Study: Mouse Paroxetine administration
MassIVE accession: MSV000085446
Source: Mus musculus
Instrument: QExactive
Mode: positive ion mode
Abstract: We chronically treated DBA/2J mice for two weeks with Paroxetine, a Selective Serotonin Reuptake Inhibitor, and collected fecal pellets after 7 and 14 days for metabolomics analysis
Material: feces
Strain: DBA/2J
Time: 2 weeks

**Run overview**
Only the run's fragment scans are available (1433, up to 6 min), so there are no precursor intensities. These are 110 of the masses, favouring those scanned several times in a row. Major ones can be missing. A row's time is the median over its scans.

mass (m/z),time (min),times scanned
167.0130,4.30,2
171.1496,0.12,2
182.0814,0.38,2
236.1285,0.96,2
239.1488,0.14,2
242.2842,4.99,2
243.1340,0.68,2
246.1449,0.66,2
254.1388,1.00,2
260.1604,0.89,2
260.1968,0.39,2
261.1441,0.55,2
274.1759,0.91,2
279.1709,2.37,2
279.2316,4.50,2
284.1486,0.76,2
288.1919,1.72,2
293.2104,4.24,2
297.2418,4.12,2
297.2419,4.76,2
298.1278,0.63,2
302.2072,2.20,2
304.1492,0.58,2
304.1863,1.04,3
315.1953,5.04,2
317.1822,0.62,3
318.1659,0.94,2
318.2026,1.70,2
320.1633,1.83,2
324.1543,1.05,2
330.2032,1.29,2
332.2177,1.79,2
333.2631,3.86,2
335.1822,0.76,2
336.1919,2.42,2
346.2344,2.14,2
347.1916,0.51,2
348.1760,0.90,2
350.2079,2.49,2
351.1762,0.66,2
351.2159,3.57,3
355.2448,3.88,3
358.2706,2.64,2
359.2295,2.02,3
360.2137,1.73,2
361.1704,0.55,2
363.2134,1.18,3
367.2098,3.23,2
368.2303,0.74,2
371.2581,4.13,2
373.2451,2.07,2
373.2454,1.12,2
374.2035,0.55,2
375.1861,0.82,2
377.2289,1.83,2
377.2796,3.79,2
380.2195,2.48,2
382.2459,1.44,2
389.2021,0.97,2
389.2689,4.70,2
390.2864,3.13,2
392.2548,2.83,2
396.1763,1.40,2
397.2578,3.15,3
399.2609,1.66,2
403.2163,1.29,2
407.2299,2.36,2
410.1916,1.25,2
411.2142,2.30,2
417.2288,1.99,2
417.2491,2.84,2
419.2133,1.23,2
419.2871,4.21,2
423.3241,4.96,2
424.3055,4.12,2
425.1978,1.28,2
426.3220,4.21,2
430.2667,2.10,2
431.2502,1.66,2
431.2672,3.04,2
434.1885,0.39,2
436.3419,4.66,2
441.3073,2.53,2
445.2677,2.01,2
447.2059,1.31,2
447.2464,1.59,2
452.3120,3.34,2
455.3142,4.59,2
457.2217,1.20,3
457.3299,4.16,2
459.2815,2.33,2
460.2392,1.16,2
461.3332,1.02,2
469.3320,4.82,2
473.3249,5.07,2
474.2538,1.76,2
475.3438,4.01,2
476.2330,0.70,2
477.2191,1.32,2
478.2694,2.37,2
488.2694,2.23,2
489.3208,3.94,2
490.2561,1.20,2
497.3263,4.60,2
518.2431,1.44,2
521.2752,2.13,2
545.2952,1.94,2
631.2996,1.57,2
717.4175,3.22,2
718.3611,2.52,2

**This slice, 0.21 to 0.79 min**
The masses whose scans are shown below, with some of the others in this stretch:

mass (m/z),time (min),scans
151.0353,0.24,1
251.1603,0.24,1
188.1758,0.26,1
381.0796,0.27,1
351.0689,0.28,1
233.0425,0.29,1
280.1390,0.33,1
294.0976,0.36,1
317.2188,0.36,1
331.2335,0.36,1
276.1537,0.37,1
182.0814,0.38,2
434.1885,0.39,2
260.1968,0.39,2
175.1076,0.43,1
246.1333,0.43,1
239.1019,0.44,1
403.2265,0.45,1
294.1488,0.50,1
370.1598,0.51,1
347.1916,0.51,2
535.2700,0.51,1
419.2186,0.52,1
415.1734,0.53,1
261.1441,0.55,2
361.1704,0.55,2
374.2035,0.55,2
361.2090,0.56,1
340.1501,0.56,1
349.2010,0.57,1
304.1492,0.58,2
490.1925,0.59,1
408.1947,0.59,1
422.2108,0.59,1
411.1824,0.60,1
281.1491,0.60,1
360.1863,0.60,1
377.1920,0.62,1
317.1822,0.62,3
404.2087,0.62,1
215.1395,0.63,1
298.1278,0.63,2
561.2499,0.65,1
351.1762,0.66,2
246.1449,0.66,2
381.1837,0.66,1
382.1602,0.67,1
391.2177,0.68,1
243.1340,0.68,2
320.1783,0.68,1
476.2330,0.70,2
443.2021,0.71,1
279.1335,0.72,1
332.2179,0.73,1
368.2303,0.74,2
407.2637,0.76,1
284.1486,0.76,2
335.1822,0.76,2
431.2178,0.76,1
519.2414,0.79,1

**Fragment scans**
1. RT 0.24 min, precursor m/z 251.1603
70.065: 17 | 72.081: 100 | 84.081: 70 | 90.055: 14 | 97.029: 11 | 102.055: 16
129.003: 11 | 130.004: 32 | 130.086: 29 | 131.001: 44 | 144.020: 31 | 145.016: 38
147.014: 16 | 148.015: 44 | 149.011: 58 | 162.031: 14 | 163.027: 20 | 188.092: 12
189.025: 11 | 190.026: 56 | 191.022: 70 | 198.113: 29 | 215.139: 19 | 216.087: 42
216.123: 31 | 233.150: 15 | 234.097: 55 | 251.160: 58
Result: Ion C10H23N2O5+, likely [M+H]+ of C10H22N2O5; structure open. Much of the strong signal is not assigned to this ion.

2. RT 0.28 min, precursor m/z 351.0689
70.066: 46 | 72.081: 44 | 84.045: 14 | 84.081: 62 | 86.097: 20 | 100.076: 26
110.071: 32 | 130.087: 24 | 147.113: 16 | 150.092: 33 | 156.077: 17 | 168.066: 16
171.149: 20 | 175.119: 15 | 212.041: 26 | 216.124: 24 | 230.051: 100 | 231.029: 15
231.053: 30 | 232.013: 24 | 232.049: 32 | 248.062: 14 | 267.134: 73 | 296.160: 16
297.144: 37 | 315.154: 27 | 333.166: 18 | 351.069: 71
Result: Low-mass fragments fit 147.113 C6H15N2O2+, 86.097 C5H12N+, 84.081 C5H10N+, 84.045 C4H6NO+, 72.081 C4H10N+, 70.066 C4H8N+. Often a marker: 86.097 (leucine or isoleucine immonium), 84.081 (lysine or pipecolate immonium), 70.066 (proline immonium); isomers are possible. No formula scored well. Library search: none.

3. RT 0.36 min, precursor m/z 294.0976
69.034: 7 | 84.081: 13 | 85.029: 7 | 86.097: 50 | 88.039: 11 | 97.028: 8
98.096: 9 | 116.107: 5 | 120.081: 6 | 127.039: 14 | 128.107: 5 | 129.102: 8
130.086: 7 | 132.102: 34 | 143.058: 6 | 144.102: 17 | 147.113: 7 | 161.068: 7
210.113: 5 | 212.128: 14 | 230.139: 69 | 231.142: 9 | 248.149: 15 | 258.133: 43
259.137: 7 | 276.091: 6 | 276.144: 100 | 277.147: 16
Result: Ion formula probably C14H16NO6+. This spectrum alone may not be enough to confirm it. Much of the strong signal is not assigned to this ion.

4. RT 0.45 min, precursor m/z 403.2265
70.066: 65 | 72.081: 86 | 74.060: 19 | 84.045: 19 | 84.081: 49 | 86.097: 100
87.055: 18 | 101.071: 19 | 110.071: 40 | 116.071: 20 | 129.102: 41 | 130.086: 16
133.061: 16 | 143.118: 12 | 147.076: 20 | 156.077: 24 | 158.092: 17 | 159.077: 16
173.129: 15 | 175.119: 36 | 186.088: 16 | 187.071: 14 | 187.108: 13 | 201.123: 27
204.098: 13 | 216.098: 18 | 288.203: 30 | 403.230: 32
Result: Ion C16H31N6O6+, likely [M+H]+ of C16H30N6O6; structure open. Confidence 0.85. Class: Polypeptides.
Peaks:
403.230: C16H31N6O6+ precursor
288.203: C12H26N5O3+
216.098: C8H14N3O4+
204.098: C7H14N3O4+
201.123: C9H17N2O3+
187.108: C8H15N2O3+
187.071: C7H11N2O4+
186.088: C7H12N3O3+
175.119: C6H15N4O2+
173.129: C8H17N2O2+
159.077: C6H11N2O3+
158.092: C6H12N3O2+
156.077: C6H10N3O2+
147.076: C5H11N2O3+
143.118: C7H15N2O+
133.061: C4H9N2O3+
130.086: C6H12NO2+
116.071: C5H10NO2+
110.071: C5H8N3+
101.071: C4H9N2O+
87.055: C3H7N2O+
86.097: C5H12N+
84.081: C5H10N+
84.045: C4H6NO+
74.060: C3H8NO+
72.081: C4H10N+
70.066: C4H8N+
Ranked candidates for C16H30N6O6 [M+H]+:
7% Asp-Ile-Arg, CCC(C)C(NC(=O)C(N)CC(=O)O)C(=O)NC(CCCN=C(N)N)C(=O)O
3% aspartylleucylarginine, CC(C)CC(NC(=O)C(N)CC(=O)O)C(=O)NC(CCCN=C(N)N)C(=O)O
90% not listed

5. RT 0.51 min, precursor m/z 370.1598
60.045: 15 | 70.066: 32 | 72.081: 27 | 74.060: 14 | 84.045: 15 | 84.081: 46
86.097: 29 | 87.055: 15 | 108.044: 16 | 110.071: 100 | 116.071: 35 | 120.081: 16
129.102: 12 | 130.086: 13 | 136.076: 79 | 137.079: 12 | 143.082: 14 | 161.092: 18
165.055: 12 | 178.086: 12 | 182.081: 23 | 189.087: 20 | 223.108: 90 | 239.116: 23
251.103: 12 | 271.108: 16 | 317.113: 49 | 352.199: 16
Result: [M+H]+ of C16H23N3O7; a weak lead is Ser-Thr-Tyr, CC(O)C(NC(=O)C(N)CO)C(=O)NC(Cc1ccc(O)cc1)C(=O)O or something close to it. Confidence 0.50.
Peaks:
317.113: C16H17N2O5+
271.108: C15H15N2O3+
251.103: C12H15N2O4+
239.116: C12H17NO4+•
223.108: C11H15N2O3+
189.087: C7H13N2O4+
182.081: C9H12NO3+
178.086: C10H12NO2+
165.055: C9H9O3+
161.092: C6H13N2O3+
143.082: C6H11N2O2+
136.076: C8H10NO+
130.086: C6H12NO2+
116.071: C5H10NO2+
110.071: C5H8N3+
108.044: C6H6NO+
87.055: C3H7N2O+
86.097: C5H12N+
84.081: C5H10N+
84.045: C4H6NO+
74.060: C3H8NO+
72.081: C4H10N+
70.066: C4H8N+
60.045: C2H6NO+

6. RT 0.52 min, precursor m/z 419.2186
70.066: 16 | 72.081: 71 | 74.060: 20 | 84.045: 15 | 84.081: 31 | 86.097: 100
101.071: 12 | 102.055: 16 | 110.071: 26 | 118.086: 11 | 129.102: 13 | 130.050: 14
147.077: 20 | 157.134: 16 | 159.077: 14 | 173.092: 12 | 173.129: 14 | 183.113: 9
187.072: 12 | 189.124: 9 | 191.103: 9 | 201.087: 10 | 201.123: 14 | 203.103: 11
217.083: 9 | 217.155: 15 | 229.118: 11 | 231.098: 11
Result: Low-mass fragments fit 147.077 C5H11N2O3+, 130.050 C5H8NO3+, 118.086 C5H12NO2+, 102.055 C4H8NO2+, 101.071 C4H9N2O+, 86.097 C5H12N+, 84.081 C5H10N+, 84.045 C4H6NO+, 74.060 C3H8NO+, 72.081 C4H10N+, 70.066 C4H8N+. Often a marker: 86.097 (leucine or isoleucine immonium), 84.081 (lysine or pipecolate immonium), 84.045 (glutamate or glutamine fragment); isomers are possible. Formula candidates: C22H31N2O6+, score 0.23. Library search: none.

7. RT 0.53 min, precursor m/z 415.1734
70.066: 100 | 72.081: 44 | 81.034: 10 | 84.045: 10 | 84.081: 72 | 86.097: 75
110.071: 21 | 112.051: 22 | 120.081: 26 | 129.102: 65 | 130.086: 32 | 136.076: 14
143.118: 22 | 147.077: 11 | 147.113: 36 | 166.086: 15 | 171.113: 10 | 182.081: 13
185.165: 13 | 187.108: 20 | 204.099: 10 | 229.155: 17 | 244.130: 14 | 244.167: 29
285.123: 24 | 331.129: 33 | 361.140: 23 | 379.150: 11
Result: Low-mass fragments fit 147.113 C6H15N2O2+, 86.097 C5H12N+, 84.081 C5H10N+, 84.045 C4H6NO+, 72.081 C4H10N+, 70.066 C4H8N+. Often a marker: 86.097 (leucine or isoleucine immonium), 84.081 (lysine or pipecolate immonium), 70.066 (proline immonium); isomers are possible. No formula scored well. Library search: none.

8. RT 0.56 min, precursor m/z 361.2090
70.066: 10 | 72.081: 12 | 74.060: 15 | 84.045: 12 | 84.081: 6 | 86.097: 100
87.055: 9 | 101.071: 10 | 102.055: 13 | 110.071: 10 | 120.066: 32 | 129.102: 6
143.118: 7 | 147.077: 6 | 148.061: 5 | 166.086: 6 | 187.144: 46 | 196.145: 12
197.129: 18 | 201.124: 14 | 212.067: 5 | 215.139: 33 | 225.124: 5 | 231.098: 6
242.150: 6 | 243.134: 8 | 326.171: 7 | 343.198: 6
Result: [M+H]+ of C15H28N4O6; a weak lead is Leu-Gln-Thr, CC(C)CC(N)C(=O)NC(CCC(N)=O)C(=O)NC(C(=O)O)C(C)O or something close to it. Confidence 0.52.
Peaks:
343.198: C15H27N4O5+
326.171: C15H24N3O5+
243.134: C11H19N2O4+
242.150: C11H20N3O3+
231.098: C9H15N2O5+
225.124: C11H17N2O3+
215.139: C10H19N2O3+
201.124: C9H17N2O3+
197.129: C10H17N2O2+
196.145: C10H18N3O+
187.144: C9H19N2O2+
166.086: C9H12NO2+
148.061: C5H10NO4+
147.077: C5H11N2O3+
143.118: C7H15N2O+
110.071: C5H8N3+
102.055: C4H8NO2+
101.071: C4H9N2O+
87.055: C3H7N2O+
86.097: C5H12N+
84.081: C5H10N+
84.045: C4H6NO+
74.060: C3H8NO+
72.081: C4H10N+
70.066: C4H8N+
Ranked candidates for C15H28N4O6 [M+H]+:
33% Leu-Gln-Thr, CC(C)CC(N)C(=O)NC(CCC(N)=O)C(=O)NC(C(=O)O)C(C)O
5% Leu-Thr-Gln, CC(C)CC(N)C(=O)NC(C(=O)NC(CCC(N)=O)C(=O)O)C(C)O
5% Ile-Gln-Thr, CCC(C)C(N)C(=O)NC(CCC(N)=O)C(=O)NC(C(=O)O)C(C)O
57% not listed

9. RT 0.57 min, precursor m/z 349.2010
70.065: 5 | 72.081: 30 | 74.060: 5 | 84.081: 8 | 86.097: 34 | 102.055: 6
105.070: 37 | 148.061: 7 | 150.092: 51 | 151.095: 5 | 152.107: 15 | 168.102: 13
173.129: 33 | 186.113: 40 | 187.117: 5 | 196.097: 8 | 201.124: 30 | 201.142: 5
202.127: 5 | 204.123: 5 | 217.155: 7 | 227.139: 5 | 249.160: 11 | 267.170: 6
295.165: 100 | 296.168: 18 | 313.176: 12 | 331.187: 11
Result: Low-mass fragments fit 105.070 C8H9+, 102.055 C4H8NO2+, 86.097 C5H12N+, 84.081 C5H10N+, 74.060 C3H8NO+, 72.081 C4H10N+, 70.065 C4H8N+. Often a marker: 86.097 (leucine or isoleucine immonium); isomers are possible. No formula scored well. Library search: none.

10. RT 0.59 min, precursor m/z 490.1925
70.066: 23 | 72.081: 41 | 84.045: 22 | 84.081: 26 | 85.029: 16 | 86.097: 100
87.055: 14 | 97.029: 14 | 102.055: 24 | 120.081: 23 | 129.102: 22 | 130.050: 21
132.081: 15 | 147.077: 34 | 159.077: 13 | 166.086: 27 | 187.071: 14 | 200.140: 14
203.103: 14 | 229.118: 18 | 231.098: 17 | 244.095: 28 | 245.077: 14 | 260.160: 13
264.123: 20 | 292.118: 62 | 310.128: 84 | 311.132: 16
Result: Ion C21H32NO12+, likely [M+H]+ of C21H31NO12; structure open. This scan alone may not settle the call. Confidence 0.92.
Peaks:
310.128: C15H20NO6+
292.118: C15H18NO5+
264.123: C14H18NO4+
244.095: C11H16O6+•
166.086: C9H12NO2+
132.081: C9H10N+
130.050: C5H8NO3+
102.055: C4H8NO2+
97.029: C5H5O2+
86.097: C5H12N+
85.029: C4H5O2+
84.081: C5H10N+
84.045: C4H6NO+
72.081: C4H10N+
70.066: C4H8N+
Ranked candidates for C21H31NO12 [M+H]+:
14% O=C(O)C(Cc1ccccc1)NCC1(O)OCC(O)C(OC2OC(CO)C(O)C(O)C2O)C1O
4% O=C(O)C(Cc1ccccc1)NCC1(O)OC(CO)C(OC2OC(CO)C(O)C(O)C2O)C1O (in silico)
82% not listed

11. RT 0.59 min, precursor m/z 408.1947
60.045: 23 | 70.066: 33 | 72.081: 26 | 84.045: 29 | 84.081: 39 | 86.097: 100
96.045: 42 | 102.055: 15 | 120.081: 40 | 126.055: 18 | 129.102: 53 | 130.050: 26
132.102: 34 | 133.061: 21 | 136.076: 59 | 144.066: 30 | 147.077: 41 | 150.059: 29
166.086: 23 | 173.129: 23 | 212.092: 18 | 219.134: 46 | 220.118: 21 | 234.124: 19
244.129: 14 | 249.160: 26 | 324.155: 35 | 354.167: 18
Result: Ion formula probably C16H30N3O9+. This scan alone may not settle the call. Confidence 0.66.
Peaks:
354.167: C16H24N3O6+
324.155: C15H22N3O5+
249.160: C14H21N2O2+
244.129: C10H18N3O4+
234.124: C14H18O3+•
220.118: C9H18NO5+
219.134: C9H19N2O4+
212.092: C10H14NO4+
173.129: C8H17N2O2+
166.086: C9H12NO2+
147.077: C5H11N2O3+
144.066: C6H10NO3+
136.076: C8H10NO+
133.061: C4H9N2O3+
132.102: C6H14NO2+
130.050: C5H8NO3+
126.055: C6H8NO2+
102.055: C4H8NO2+
96.045: C5H6NO+
86.097: C5H12N+
84.081: C5H10N+
84.045: C4H6NO+
72.081: C4H10N+
70.066: C4H8N+
60.045: C2H6NO+

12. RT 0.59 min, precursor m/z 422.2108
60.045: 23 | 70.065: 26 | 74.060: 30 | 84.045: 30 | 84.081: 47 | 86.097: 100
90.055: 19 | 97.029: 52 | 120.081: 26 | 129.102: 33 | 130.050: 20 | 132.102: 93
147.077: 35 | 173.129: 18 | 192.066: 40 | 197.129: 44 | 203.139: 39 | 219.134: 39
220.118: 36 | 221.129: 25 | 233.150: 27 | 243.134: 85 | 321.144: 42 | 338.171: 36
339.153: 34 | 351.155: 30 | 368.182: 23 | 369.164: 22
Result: Low-mass fragments fit 147.077 C5H11N2O3+, 130.050 C5H8NO3+, 90.055 C3H8NO2+, 86.097 C5H12N+, 84.081 C5H10N+, 84.045 C4H6NO+, 74.060 C3H8NO+, 70.065 C4H8N+, 60.045 C2H6NO+. Often a marker: 86.097 (leucine or isoleucine immonium), 84.081 (lysine or pipecolate immonium), 84.045 (glutamate or glutamine fragment); isomers are possible. No formula scored well. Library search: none.

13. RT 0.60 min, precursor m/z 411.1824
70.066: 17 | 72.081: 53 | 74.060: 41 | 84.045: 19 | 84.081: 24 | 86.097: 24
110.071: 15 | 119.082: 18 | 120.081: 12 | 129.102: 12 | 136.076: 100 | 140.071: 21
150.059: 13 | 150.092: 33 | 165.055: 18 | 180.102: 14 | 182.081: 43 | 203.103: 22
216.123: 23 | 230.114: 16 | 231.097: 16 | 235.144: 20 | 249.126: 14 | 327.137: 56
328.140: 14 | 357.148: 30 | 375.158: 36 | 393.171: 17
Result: Precursor loses H2O to 393.171. Low-mass fragments fit 119.082 C4H11N2O2+, 86.097 C5H12N+, 84.081 C5H10N+, 84.045 C4H6NO+, 74.060 C3H8NO+, 72.081 C4H10N+, 70.066 C4H8N+. Often a marker: 86.097 (leucine or isoleucine immonium), 84.081 (lysine or pipecolate immonium), 84.045 (glutamate or glutamine fragment); isomers are possible. No formula scored well. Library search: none.

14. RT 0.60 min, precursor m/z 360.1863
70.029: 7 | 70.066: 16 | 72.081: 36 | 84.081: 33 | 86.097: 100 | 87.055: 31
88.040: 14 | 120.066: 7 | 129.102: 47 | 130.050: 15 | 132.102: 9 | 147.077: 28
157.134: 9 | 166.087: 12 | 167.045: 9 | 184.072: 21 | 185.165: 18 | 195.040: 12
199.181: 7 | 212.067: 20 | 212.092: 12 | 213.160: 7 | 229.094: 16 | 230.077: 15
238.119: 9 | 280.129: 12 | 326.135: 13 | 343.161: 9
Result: Ion formula probably C14H26N5O6+. This scan alone may not settle the call. Confidence 0.70.
Peaks:
343.161: C14H23N4O6+
280.129: C13H18N3O4+
238.119: C11H16N3O3+
230.077: C8H12N3O5+
229.094: C8H13N4O4+
213.160: C11H21N2O2+
212.067: C8H10N3O4+
199.181: C11H23N2O+
195.040: C8H7N2O4+
185.165: C10H21N2O+
184.072: C7H10N3O3+
167.045: C7H7N2O3+
166.087: C9H12NO2+
157.134: C8H17N2O+
147.077: C5H11N2O3+
132.102: C6H14NO2+
130.050: C5H8NO3+
88.040: C3H6NO2+
87.055: C3H7N2O+
86.097: C5H12N+
84.081: C5H10N+
72.081: C4H10N+
70.066: C4H8N+
70.029: C3H4NO+
Ranked candidates for C14H25N5O6 [M+H]+:
15% Asn-Asn-Ile, CCC(C)C(NC(=O)C(CC(N)=O)NC(=O)C(N)CC(N)=O)C(=O)O
5% Asn-Asn-Leu, CC(C)CC(NC(=O)C(CC(N)=O)NC(=O)C(N)CC(N)=O)C(=O)O
80% not listed

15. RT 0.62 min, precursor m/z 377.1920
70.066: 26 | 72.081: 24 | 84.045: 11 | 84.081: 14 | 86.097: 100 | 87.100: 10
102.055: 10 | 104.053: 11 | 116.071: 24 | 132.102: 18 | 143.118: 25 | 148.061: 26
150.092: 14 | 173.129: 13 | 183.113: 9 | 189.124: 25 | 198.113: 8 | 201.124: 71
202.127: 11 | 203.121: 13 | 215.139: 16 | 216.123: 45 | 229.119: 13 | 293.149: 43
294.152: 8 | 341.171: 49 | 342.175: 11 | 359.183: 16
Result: Ion formula probably C16H29N2O8+. Confidence 0.50.
Peaks:
359.183: C16H27N2O7+
341.171: C16H25N2O6+
293.149: C15H21N2O4+
229.119: C10H17N2O4+
216.123: C10H18NO4+
215.139: C10H19N2O3+
201.124: C9H17N2O3+
198.113: C10H16NO3+
189.124: C8H17N2O3+
183.113: C9H15N2O2+
173.129: C8H17N2O2+
150.092: C9H12NO+
148.061: C5H10NO4+
143.118: C7H15N2O+
132.102: C6H14NO2+
116.071: C5H10NO2+
102.055: C4H8NO2+
86.097: C5H12N+
84.081: C5H10N+
84.045: C4H6NO+
72.081: C4H10N+
70.066: C4H8N+

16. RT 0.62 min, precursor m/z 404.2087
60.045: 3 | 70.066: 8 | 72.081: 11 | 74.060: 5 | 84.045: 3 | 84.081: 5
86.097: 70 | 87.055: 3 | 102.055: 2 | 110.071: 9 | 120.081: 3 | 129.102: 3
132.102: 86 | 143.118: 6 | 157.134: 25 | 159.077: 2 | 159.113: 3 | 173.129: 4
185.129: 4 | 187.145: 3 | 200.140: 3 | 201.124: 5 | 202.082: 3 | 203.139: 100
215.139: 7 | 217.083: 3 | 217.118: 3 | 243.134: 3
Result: Low-mass fragments fit 86.097 C5H12N+, 74.060 C3H8NO+, 72.081 C4H10N+, 70.066 C4H8N+. Often a marker: 86.097 (leucine or isoleucine immonium); isomers are possible. No formula scored well. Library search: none.

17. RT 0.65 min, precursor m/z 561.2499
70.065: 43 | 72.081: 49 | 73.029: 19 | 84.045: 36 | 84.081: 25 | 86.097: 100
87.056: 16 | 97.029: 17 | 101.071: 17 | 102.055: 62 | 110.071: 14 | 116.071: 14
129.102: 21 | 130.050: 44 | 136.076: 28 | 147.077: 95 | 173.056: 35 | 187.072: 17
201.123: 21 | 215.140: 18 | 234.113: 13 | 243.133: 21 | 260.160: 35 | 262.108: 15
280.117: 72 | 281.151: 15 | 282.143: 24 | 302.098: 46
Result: [M+H]+ of C22H36N6O11; a weak lead is CC(C)CC(NC(=O)C(CCC(=O)O)NC(=O)CNC(=O)C(N)CCC(=O)O)C(=O)NC(CC(=O)O)C(N)=O or something close to it. Confidence 0.50.
Peaks:
302.098: C11H16N3O7+
280.117: C14H18NO5+
260.160: C11H22N3O4+
243.133: C11H19N2O4+
234.113: C13H16NO3+
215.140: C10H19N2O3+
201.123: C9H17N2O3+
173.056: C6H9N2O4+
147.077: C5H11N2O3+
136.076: C8H10NO+
130.050: C5H8NO3+
116.071: C5H10NO2+
110.071: C5H8N3+
102.055: C4H8NO2+
101.071: C4H9N2O+
97.029: C5H5O2+
87.056: C3H7N2O+
86.097: C5H12N+
84.081: C5H10N+
84.045: C4H6NO+
73.029: C3H5O2+
72.081: C4H10N+
70.065: C4H8N+

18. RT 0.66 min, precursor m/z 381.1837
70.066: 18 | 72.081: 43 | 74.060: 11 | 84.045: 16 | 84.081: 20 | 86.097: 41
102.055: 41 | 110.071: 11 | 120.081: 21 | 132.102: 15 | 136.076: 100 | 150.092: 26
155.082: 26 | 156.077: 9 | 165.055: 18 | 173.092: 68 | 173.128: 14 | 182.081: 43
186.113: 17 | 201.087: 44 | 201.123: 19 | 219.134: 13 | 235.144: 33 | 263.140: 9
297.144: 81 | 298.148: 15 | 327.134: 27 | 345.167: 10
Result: Low-mass fragments fit 102.055 C4H8NO2+, 86.097 C5H12N+, 84.081 C5H10N+, 84.045 C4H6NO+, 74.060 C3H8NO+, 72.081 C4H10N+, 70.066 C4H8N+. Often a marker: 86.097 (leucine or isoleucine immonium), 84.081 (lysine or pipecolate immonium), 84.045 (glutamate or glutamine fragment); isomers are possible. Formula candidates: C19H29N2O4S+, score 0.21. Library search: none.

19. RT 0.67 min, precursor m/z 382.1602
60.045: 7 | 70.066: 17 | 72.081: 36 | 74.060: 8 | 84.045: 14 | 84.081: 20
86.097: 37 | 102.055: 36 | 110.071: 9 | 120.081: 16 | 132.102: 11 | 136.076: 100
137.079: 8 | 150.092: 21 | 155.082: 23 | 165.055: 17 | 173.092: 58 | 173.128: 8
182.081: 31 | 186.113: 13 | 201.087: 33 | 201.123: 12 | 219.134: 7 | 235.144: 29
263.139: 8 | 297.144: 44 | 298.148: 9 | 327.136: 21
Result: [M+H]+ of C17H23N3O7; a weak lead is Ala-Glu-Tyr, CC(N)C(=O)NC(CCC(=O)O)C(=O)NC(Cc1ccc(O)cc1)C(=O)O or something close to it. Confidence 0.51.
Peaks:
297.144: C14H21N2O5+
263.139: C14H19N2O3+
235.144: C13H19N2O2+
219.134: C9H19N2O4+
201.123: C9H17N2O3+
201.087: C8H13N2O4+
186.113: C9H16NO3+
182.081: C9H12NO3+
173.128: C8H17N2O2+
173.092: C7H13N2O3+
165.055: C9H9O3+
155.082: C7H11N2O2+
150.092: C9H12NO+
136.076: C8H10NO+
132.102: C6H14NO2+
110.071: C5H8N3+
102.055: C4H8NO2+
86.097: C5H12N+
84.081: C5H10N+
84.045: C4H6NO+
74.060: C3H8NO+
72.081: C4H10N+
70.066: C4H8N+
60.045: C2H6NO+
Ranked candidates for C17H23N3O7 [M+H]+:
11% Ala-Glu-Tyr, CC(N)C(=O)NC(CCC(=O)O)C(=O)NC(Cc1ccc(O)cc1)C(=O)O
89% not listed

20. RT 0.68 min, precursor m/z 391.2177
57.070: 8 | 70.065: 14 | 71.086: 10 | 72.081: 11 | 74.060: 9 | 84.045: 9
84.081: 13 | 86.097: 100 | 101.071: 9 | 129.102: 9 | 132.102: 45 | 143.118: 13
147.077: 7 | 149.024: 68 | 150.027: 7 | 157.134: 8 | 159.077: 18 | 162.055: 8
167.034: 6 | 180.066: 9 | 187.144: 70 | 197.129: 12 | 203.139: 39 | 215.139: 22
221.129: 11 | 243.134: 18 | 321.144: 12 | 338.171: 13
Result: Low-mass fragments fit 101.071 C4H9N2O+, 86.097 C5H12N+, 84.081 C5H10N+, 84.045 C4H6NO+, 74.060 C3H8NO+, 72.081 C4H10N+, 71.086 C5H11+, 70.065 C4H8N+, 57.070 C4H9+. Often a marker: 86.097 (leucine or isoleucine immonium); isomers are possible. No formula scored well. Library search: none.

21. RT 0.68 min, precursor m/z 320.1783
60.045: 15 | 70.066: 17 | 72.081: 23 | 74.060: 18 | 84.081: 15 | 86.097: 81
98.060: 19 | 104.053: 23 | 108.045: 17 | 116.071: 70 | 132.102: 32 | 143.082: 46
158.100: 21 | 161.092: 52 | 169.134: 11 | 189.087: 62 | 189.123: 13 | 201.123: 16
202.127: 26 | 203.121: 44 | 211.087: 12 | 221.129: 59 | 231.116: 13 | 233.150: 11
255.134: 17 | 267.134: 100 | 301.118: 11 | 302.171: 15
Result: Low-mass fragments fit 116.071 C5H10NO2+, 86.097 C5H12N+, 84.081 C5H10N+, 74.060 C3H8NO+, 72.081 C4H10N+, 70.066 C4H8N+, 60.045 C2H6NO+. Often a marker: 86.097 (leucine or isoleucine immonium), 84.081 (lysine or pipecolate immonium), 70.066 (proline immonium); isomers are possible. No formula scored well. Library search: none.

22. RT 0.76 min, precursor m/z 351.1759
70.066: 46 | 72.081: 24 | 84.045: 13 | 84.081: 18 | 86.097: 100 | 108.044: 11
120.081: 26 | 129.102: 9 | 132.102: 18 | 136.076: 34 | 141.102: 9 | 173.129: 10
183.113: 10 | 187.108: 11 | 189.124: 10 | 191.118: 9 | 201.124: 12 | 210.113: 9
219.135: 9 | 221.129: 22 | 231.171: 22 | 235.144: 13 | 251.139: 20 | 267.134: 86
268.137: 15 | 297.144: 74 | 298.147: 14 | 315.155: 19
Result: Ion C14H27N2O8+, likely [M+H]+ of C14H26N2O8; structure open. Confidence 0.87. Class: Carboxylic acids and derivatives.
Peaks:
315.155: C14H23N2O6+
297.144: C14H21N2O5+
267.134: C13H19N2O4+
251.139: C13H19N2O3+
235.144: C13H19N2O2+
231.171: C11H23N2O3+
221.129: C12H17N2O2+
219.135: C9H19N2O4+
210.113: C11H16NO3+
201.124: C9H17N2O3+
191.118: C11H15N2O+
189.124: C8H17N2O3+
187.108: C8H15N2O3+
183.113: C9H15N2O2+
173.129: C8H17N2O2+
141.102: C7H13N2O+
136.076: C8H10NO+
132.102: C6H14NO2+
108.044: C6H6NO+
86.097: C5H12N+
84.081: C5H10N+
84.045: C4H6NO+
72.081: C4H10N+
70.066: C4H8N+
Ranked candidates for C14H26N2O8 [M+H]+:
10% CC(C)CC(NC(=O)CNCC(=O)C(O)C(O)C(O)CO)C(=O)O (in silico)
3% CCC(C)C(NC(=O)CNCC(=O)C(O)C(O)C(O)CO)C(=O)O (in silico)
87% not listed

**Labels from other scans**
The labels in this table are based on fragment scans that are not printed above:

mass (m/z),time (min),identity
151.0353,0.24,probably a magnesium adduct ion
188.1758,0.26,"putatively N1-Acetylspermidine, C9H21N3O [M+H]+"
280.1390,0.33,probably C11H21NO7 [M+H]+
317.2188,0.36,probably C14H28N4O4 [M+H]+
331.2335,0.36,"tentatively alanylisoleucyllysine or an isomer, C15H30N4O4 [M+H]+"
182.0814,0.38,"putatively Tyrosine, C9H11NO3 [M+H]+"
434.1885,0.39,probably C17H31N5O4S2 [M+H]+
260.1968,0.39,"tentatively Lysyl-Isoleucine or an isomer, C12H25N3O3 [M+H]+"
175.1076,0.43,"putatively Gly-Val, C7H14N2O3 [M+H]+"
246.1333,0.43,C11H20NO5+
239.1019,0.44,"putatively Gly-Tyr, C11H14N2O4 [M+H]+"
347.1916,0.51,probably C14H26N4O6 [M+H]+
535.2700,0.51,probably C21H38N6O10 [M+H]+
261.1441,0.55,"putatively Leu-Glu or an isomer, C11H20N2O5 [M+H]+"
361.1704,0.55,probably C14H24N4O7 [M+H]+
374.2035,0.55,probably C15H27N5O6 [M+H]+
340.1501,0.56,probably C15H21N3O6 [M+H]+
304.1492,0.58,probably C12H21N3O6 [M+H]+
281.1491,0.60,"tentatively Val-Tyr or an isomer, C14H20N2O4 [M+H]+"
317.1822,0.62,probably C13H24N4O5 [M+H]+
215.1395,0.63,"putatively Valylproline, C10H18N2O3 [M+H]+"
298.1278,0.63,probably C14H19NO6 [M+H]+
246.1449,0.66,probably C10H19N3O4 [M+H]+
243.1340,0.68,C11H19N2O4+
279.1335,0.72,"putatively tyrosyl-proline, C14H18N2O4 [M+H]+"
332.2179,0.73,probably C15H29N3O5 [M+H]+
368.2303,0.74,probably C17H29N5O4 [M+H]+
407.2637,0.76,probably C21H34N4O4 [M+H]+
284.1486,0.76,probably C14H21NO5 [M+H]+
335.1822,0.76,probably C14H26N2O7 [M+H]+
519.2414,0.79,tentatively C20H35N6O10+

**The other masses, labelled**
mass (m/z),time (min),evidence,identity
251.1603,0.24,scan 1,probably C10H22N2O5 [M+H]+ (the spectrum may be mixed)
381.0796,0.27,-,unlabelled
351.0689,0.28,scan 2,unlabelled
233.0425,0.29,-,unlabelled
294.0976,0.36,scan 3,tentatively C14H16NO6+ (the spectrum may be mixed)
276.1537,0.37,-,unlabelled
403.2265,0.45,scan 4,probably C16H30N6O6 [M+H]+
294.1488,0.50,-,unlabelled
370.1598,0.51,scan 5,"tentatively Ser-Thr-Tyr or an isomer, C16H23N3O7 [M+H]+"
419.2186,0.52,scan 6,unlabelled
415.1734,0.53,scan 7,unlabelled
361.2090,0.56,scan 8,"tentatively Leu-Gln-Thr or an isomer, C15H28N4O6 [M+H]+"
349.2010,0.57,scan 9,unlabelled
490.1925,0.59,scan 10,probably C21H31NO12 [M+H]+
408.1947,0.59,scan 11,tentatively C16H30N3O9+
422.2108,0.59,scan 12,unlabelled
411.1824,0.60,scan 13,unlabelled
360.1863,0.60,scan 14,tentatively C14H26N5O6+
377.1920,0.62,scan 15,tentatively C16H29N2O8+
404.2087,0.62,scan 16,unlabelled
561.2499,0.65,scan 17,"tentatively CC(C)CC(NC(=O)C(CCC(=O)O)NC(=O)CNC(=O)C(N)CCC(=O)O)C(=O)NC(CC(=O)O)C(N)=O or an isomer, C22H36N6O11 [M+H]+"
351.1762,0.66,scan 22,probably C14H26N2O8 [M+H]+
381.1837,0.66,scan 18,unlabelled
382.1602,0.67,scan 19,"tentatively Ala-Glu-Tyr or an isomer, C17H23N3O7 [M+H]+"
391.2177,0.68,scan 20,unlabelled
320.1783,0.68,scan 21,unlabelled
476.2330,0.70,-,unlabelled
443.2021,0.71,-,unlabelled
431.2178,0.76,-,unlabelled